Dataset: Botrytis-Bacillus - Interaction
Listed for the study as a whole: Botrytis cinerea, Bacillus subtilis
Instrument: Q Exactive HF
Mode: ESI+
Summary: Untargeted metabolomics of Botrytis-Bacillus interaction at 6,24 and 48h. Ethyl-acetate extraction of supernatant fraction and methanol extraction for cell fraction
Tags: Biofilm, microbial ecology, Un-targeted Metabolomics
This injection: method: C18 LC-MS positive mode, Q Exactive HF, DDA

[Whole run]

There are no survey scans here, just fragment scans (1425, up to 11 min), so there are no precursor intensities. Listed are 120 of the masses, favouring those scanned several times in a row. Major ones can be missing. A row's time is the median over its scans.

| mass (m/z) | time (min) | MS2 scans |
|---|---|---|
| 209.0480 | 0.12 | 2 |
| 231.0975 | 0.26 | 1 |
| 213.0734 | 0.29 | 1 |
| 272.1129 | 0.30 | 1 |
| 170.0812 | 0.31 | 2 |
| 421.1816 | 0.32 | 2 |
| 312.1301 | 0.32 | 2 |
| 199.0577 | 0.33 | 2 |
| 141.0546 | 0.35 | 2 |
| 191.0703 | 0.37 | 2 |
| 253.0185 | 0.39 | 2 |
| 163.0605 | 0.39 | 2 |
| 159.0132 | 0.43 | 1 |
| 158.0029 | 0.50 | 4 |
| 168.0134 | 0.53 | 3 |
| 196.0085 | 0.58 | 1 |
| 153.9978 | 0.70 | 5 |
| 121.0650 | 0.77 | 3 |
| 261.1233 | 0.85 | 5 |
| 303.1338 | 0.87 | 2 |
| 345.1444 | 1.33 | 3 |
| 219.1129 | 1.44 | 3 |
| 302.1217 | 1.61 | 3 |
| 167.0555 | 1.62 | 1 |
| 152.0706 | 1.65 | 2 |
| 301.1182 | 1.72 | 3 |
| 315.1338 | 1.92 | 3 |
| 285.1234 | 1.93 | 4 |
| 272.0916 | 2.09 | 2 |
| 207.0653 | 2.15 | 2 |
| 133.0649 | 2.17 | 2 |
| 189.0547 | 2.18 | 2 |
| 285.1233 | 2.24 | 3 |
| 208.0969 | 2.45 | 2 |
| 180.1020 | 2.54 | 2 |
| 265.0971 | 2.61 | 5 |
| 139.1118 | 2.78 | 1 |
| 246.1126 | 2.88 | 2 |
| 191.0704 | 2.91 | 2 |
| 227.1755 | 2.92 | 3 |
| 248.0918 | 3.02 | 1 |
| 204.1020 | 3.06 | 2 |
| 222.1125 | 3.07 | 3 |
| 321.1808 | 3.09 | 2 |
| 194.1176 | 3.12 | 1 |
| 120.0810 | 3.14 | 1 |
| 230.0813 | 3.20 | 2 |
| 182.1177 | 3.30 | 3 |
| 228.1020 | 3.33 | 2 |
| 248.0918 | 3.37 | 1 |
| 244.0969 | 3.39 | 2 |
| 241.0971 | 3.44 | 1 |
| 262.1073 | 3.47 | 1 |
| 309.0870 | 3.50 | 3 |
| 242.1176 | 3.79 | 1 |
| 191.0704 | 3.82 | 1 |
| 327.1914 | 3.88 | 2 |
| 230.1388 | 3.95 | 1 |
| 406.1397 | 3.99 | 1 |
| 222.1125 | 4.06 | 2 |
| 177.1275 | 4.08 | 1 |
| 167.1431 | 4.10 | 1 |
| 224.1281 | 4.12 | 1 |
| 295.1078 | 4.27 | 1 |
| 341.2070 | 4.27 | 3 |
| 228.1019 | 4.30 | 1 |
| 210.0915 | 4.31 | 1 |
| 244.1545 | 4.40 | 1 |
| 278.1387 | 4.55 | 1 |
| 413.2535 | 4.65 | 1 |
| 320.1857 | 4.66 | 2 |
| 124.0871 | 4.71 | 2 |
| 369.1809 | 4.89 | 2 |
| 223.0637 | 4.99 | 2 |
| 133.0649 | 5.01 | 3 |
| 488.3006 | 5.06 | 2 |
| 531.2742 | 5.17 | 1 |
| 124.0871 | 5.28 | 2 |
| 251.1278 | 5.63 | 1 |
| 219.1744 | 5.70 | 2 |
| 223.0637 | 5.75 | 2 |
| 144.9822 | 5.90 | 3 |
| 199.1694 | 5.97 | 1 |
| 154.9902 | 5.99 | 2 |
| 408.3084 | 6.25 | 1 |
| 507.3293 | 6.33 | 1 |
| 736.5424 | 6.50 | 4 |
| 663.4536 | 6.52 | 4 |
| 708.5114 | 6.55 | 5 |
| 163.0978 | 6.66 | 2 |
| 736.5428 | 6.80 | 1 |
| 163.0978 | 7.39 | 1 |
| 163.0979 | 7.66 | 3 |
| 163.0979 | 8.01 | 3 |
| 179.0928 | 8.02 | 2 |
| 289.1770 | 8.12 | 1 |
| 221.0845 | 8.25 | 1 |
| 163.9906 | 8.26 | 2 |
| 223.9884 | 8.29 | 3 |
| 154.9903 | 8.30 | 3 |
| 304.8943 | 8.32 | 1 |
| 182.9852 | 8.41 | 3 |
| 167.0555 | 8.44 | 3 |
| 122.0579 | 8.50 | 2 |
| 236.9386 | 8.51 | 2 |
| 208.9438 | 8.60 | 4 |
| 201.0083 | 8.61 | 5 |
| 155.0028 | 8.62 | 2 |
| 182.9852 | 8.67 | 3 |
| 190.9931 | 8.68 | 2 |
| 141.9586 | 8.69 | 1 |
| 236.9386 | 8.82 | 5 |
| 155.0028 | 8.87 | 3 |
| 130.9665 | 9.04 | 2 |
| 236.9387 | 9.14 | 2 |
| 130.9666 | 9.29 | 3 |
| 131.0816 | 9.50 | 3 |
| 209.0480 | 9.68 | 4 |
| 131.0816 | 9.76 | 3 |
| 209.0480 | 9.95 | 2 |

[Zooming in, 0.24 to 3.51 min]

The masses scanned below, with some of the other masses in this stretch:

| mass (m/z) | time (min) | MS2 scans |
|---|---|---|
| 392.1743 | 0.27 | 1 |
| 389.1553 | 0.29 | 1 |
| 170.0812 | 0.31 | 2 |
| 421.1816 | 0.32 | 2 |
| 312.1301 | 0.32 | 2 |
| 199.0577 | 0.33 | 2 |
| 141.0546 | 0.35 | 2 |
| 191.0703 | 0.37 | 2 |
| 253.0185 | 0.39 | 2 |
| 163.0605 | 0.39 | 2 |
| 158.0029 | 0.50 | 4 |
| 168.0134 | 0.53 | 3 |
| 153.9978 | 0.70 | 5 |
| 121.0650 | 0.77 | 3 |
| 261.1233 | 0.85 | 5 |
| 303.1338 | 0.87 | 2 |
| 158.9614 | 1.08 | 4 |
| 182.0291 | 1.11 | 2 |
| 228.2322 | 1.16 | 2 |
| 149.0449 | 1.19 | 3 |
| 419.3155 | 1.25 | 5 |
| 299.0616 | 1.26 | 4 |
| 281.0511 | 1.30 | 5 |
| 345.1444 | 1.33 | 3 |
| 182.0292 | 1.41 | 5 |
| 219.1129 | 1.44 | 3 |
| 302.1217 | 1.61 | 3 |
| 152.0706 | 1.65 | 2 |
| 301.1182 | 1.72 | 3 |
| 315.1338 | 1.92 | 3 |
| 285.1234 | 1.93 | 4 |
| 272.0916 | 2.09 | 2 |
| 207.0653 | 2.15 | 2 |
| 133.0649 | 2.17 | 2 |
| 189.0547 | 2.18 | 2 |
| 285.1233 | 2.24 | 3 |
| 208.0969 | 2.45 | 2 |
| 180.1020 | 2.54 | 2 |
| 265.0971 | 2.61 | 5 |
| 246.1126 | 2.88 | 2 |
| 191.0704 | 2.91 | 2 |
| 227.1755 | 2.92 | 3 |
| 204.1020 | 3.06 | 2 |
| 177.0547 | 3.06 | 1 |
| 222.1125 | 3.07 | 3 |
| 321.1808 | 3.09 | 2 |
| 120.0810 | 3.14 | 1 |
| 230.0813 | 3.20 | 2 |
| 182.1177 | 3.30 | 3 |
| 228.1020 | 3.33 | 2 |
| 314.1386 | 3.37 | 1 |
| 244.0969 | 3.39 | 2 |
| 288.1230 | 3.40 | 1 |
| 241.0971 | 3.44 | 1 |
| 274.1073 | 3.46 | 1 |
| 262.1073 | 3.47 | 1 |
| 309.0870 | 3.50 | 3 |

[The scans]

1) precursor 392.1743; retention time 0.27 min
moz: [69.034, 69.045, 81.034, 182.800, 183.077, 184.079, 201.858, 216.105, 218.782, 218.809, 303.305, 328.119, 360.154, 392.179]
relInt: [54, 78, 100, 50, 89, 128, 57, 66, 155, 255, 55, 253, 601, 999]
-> Low-mass fragments fit 81.034 C5H5O+, 69.034 C4H5O+. No formula scored well. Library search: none.

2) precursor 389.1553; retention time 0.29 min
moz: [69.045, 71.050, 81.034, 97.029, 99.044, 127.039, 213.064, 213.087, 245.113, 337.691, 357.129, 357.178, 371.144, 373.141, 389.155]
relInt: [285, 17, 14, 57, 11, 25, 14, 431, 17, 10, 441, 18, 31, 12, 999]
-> Best ion formula, uncertain: C16H25N2O9+. Another ion of the same compound would help confirm this. Confidence 0.57.
Peaks:
69.045: C3H5N2+
97.029: C5H5O2+
127.039: C6H7O3+
213.087: C9H13N2O4+
389.155: C16H25N2O9+ (precursor)

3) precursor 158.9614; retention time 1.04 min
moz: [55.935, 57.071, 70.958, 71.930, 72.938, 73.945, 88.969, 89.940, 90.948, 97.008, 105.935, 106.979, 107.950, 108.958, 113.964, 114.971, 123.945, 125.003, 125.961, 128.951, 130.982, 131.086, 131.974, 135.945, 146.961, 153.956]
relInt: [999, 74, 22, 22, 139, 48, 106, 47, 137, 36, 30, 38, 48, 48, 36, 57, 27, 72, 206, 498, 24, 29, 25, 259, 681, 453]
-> Likely salt cluster ion. Confidence 0.80.

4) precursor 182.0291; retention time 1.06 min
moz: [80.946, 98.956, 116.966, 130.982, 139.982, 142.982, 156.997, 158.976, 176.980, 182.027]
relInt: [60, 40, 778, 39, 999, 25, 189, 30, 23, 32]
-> Likely inorganic or metal-containing ion. Confidence 0.80.

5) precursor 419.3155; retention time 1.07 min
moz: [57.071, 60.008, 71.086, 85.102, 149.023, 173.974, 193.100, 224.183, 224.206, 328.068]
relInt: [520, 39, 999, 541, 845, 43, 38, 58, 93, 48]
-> Ion C26H43O4+, likely [M+H]+ of C26H42O4; structure open. Confidence 0.97. Likely class: Benzene and substituted derivatives.
Peaks:
57.071: C4H9+
71.086: C5H11+
85.102: C6H13+
149.023: C8H5O3+

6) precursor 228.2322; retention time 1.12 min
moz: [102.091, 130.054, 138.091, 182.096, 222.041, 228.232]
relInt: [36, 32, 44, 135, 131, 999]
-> Best ion formula, uncertain: C14H30NO+. This scan alone may not settle the call.

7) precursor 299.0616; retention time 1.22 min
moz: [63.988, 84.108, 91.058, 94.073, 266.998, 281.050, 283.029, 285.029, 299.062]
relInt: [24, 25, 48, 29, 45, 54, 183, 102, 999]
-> Likely metal adduct ion. Confidence 0.52.

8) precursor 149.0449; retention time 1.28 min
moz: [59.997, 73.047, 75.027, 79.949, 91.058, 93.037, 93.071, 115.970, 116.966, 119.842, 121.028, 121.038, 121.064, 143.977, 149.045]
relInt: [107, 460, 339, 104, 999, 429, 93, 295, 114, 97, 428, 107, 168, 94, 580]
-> No formula scored well. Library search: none.

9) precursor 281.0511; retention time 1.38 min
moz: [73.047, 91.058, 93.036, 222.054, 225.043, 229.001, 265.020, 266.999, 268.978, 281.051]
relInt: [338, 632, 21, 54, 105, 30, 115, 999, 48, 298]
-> Likely siloxane background ion. Confidence 0.95.

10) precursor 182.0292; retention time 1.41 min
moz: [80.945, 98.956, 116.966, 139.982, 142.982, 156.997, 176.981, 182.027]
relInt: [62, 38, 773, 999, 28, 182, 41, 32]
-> Likely inorganic or metal-containing ion. Confidence 0.80.

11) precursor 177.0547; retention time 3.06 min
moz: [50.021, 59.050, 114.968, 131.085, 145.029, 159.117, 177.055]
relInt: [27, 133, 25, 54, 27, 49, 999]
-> Ion C10H9O3+, likely [M+H]+ of C10H8O3; structure open.

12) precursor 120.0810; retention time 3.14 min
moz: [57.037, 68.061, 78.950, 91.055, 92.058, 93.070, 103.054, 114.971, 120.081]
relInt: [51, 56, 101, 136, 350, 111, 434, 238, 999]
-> Composition C8H10N+; not identified further.

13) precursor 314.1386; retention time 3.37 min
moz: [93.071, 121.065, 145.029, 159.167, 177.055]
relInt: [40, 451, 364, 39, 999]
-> Composition C18H20NO4+; not identified further. Confidence 1.00. Likely class: Phenols.
Peaks:
121.065: C8H9O+
145.029: C9H5O2+
177.055: C10H9O3+

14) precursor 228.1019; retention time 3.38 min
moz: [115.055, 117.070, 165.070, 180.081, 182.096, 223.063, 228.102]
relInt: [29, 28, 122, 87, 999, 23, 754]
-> Composition C14H14NO2+; not identified further. Confidence 1.00.
Peaks:
165.070: C13H9+ loss of CH5NO2
180.081: C13H10N+ loss of CH4O2
182.096: C13H12N+ loss of CH2O2
228.102: C14H14NO2+ (precursor)

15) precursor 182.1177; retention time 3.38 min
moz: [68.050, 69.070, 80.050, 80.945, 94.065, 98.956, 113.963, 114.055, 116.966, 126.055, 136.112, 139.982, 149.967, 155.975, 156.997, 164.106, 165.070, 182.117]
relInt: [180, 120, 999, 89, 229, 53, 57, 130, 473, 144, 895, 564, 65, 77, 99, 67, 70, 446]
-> Ion C10H16NO2+, likely [M+H]+ of C10H15NO2; structure open. Confidence 0.94. Likely class: Carboxylic acids and derivatives.
Peaks:
68.050: C4H6N+
69.070: C5H9+
80.050: C5H6N+
94.065: C6H8N+ loss of C4H8O2
114.055: C5H8NO2+ loss of C5H8
126.055: C6H8NO2+ loss of C4H8
136.112: C9H14N+ loss of CH2O2
182.117: C10H16NO2+ (precursor)
Possible structures for C10H15NO2 [M+H]+ (probability):
24% 4-methyl-2-(1h-pyrrol-1-yl)pentanoic acid, CC(C)CC(C(=O)O)n1cccc1
6% 3-methyl-2-pyrrol-1-ylpentanoic acid, CCC(C)C(C(=O)O)n1cccc1
70% none of these

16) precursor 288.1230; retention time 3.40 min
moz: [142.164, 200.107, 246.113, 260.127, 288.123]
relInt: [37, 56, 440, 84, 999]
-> Composition C16H18NO4+; not identified further. Confidence 0.97.
Peaks:
200.107: C13H14NO+ loss of C3H4O3
246.113: C14H16NO3+ loss of C2H2O
288.123: C16H18NO4+ (precursor)

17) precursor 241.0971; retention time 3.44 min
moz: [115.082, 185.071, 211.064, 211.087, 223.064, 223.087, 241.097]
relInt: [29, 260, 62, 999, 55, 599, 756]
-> Ion C14H13N2O2+, likely [M+H]+ of C14H12N2O2; structure open. Confidence 1.00.
Peaks:
185.071: C11H9N2O+ loss of C3H4O
211.087: C13H11N2O+ loss of CH2O
223.087: C14H11N2O+ loss of H2O
241.097: C14H13N2O2+ (precursor)
Possible structures for C14H12N2O2 [M+H]+ (probability):
21% 3-hydroxy-1-(9H-pyrido[3,4-b]indol-1-yl)propan-1-one, O=C(CCO)c1nccc2c1[nH]c1ccccc12 (in silico)
79% none of these

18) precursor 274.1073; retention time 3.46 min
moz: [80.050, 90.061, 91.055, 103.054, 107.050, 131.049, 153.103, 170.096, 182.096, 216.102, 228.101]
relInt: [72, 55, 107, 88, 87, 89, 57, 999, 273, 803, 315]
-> Ion C15H16NO4+, likely [M+H]+ of C15H15NO4; structure open. Confidence 0.98.
Peaks:
80.050: C5H6N+
91.055: C7H7+
103.054: C8H7+
107.050: C7H7O+
131.049: C9H7O+
170.096: C12H12N+
182.096: C13H12N+ loss of C2H4O4
216.102: C13H14NO2+ loss of C2H2O2
Possible structures for C15H15NO4 [M+H]+ (probability):
13% O=C(CO)c1cccn1C(Cc1ccccc1)C(=O)O (in silico)
87% none of these

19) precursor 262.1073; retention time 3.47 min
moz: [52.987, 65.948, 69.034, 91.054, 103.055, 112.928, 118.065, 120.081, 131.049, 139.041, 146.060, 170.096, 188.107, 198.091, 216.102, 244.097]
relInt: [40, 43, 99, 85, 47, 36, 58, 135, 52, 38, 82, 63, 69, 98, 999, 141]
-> Composition C14H16NO4+; not identified further. Confidence 1.00. Likely class: Carboxylic acids and derivatives.
Peaks:
69.034: C4H5O+
91.054: C7H7+
103.055: C8H7+
118.065: C8H8N+
120.081: C8H10N+
131.049: C9H7O+
146.060: C9H8NO+
170.096: C12H12N+ loss of C2H4O4
188.107: C12H14NO+ loss of C2H2O3
198.091: C13H12NO+ loss of CH2O2 + H2O
216.102: C13H14NO2+ loss of CH2O2
244.097: C14H14NO3+ loss of H2O
Possible structures for C14H15NO4 [M+H]+ (probability):
24% CC1CC(=O)N(C(Cc2ccccc2)C(=O)O)C1=O
76% none of these

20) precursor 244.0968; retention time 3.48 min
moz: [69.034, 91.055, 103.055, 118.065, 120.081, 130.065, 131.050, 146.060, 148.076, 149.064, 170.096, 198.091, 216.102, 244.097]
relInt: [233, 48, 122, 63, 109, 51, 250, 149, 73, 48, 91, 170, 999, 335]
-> Composition C14H14NO3+; not identified further. Confidence 1.00.
Peaks:
69.034: C4H5O+
91.055: C7H7+
103.055: C8H7+
118.065: C8H8N+
120.081: C8H10N+
130.065: C9H8N+
131.050: C9H7O+
146.060: C9H8NO+ loss of C5H6O2
148.076: C9H10NO+ loss of C5H4O2
170.096: C12H12N+ loss of C2H2O3
198.091: C13H12NO+ loss of CH2O2
216.102: C13H14NO2+ loss of CO
244.097: C14H14NO3+ (precursor)

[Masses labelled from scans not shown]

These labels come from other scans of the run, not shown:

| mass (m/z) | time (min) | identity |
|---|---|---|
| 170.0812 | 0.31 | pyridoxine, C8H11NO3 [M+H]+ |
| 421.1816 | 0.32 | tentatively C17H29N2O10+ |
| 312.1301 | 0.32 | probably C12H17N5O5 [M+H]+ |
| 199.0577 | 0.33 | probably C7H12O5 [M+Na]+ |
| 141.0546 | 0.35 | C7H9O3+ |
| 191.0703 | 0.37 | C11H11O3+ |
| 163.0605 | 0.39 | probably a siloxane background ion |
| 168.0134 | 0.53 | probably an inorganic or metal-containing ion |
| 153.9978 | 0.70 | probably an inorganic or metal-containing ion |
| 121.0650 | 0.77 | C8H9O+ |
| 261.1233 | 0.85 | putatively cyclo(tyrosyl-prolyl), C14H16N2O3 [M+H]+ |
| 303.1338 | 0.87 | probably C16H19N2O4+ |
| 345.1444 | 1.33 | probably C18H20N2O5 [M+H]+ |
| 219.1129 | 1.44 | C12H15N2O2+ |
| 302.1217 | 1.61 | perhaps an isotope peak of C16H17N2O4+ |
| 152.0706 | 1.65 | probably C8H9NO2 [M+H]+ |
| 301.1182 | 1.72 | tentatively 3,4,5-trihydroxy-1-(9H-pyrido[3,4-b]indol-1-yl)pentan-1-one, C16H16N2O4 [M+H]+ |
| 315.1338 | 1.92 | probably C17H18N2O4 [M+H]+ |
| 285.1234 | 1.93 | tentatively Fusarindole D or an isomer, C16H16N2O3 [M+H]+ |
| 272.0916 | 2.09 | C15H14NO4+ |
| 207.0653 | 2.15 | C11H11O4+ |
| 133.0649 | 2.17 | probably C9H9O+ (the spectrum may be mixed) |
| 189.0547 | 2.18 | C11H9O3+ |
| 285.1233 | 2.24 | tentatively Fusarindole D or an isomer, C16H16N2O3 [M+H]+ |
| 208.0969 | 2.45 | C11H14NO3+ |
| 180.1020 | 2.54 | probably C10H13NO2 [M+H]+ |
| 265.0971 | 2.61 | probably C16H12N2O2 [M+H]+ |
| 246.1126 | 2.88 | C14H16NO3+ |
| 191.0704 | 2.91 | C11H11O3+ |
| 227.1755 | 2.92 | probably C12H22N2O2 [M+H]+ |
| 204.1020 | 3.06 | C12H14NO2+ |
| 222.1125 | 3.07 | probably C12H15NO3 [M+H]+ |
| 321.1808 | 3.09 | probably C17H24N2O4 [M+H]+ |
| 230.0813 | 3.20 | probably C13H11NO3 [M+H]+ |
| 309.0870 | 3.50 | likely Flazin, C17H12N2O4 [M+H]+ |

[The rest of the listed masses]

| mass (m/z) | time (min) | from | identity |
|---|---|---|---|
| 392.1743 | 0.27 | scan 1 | unknown |
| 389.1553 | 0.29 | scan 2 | tentatively C16H25N2O9+ |
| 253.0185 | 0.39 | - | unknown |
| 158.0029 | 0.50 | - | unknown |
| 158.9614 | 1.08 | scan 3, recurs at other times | probably a salt cluster ion (perhaps background, or a peak's tail) |
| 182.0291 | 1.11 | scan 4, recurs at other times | probably an inorganic or metal-containing ion (perhaps background, or a peak's tail) |
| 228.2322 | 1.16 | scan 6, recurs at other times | tentatively C14H30NO+ (perhaps background, or a peak's tail) |
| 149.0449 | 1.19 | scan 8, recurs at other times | unknown (perhaps background, or a peak's tail) |
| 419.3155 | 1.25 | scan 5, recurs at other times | probably C26H42O4 [M+H]+ (perhaps background, or a peak's tail) |
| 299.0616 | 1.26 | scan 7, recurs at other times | probably a metal adduct ion (perhaps background, or a peak's tail) |
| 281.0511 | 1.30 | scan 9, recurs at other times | probably a siloxane background ion (perhaps background, or a peak's tail) |
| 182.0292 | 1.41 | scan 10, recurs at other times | probably an inorganic or metal-containing ion (perhaps background, or a peak's tail) |
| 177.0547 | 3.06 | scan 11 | probably C10H8O3 [M+H]+ |
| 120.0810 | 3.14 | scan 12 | probably C8H10N+ |
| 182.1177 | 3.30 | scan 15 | probably C10H15NO2 [M+H]+ |
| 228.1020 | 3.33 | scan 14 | C14H14NO2+ |
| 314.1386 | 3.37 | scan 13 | C18H20NO4+ |
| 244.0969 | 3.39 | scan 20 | C14H14NO3+ |
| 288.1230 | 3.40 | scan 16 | C16H18NO4+ |
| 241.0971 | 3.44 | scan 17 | probably C14H12N2O2 [M+H]+ |
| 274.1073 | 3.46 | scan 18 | probably C15H15NO4 [M+H]+ |
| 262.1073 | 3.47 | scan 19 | C14H16NO4+ |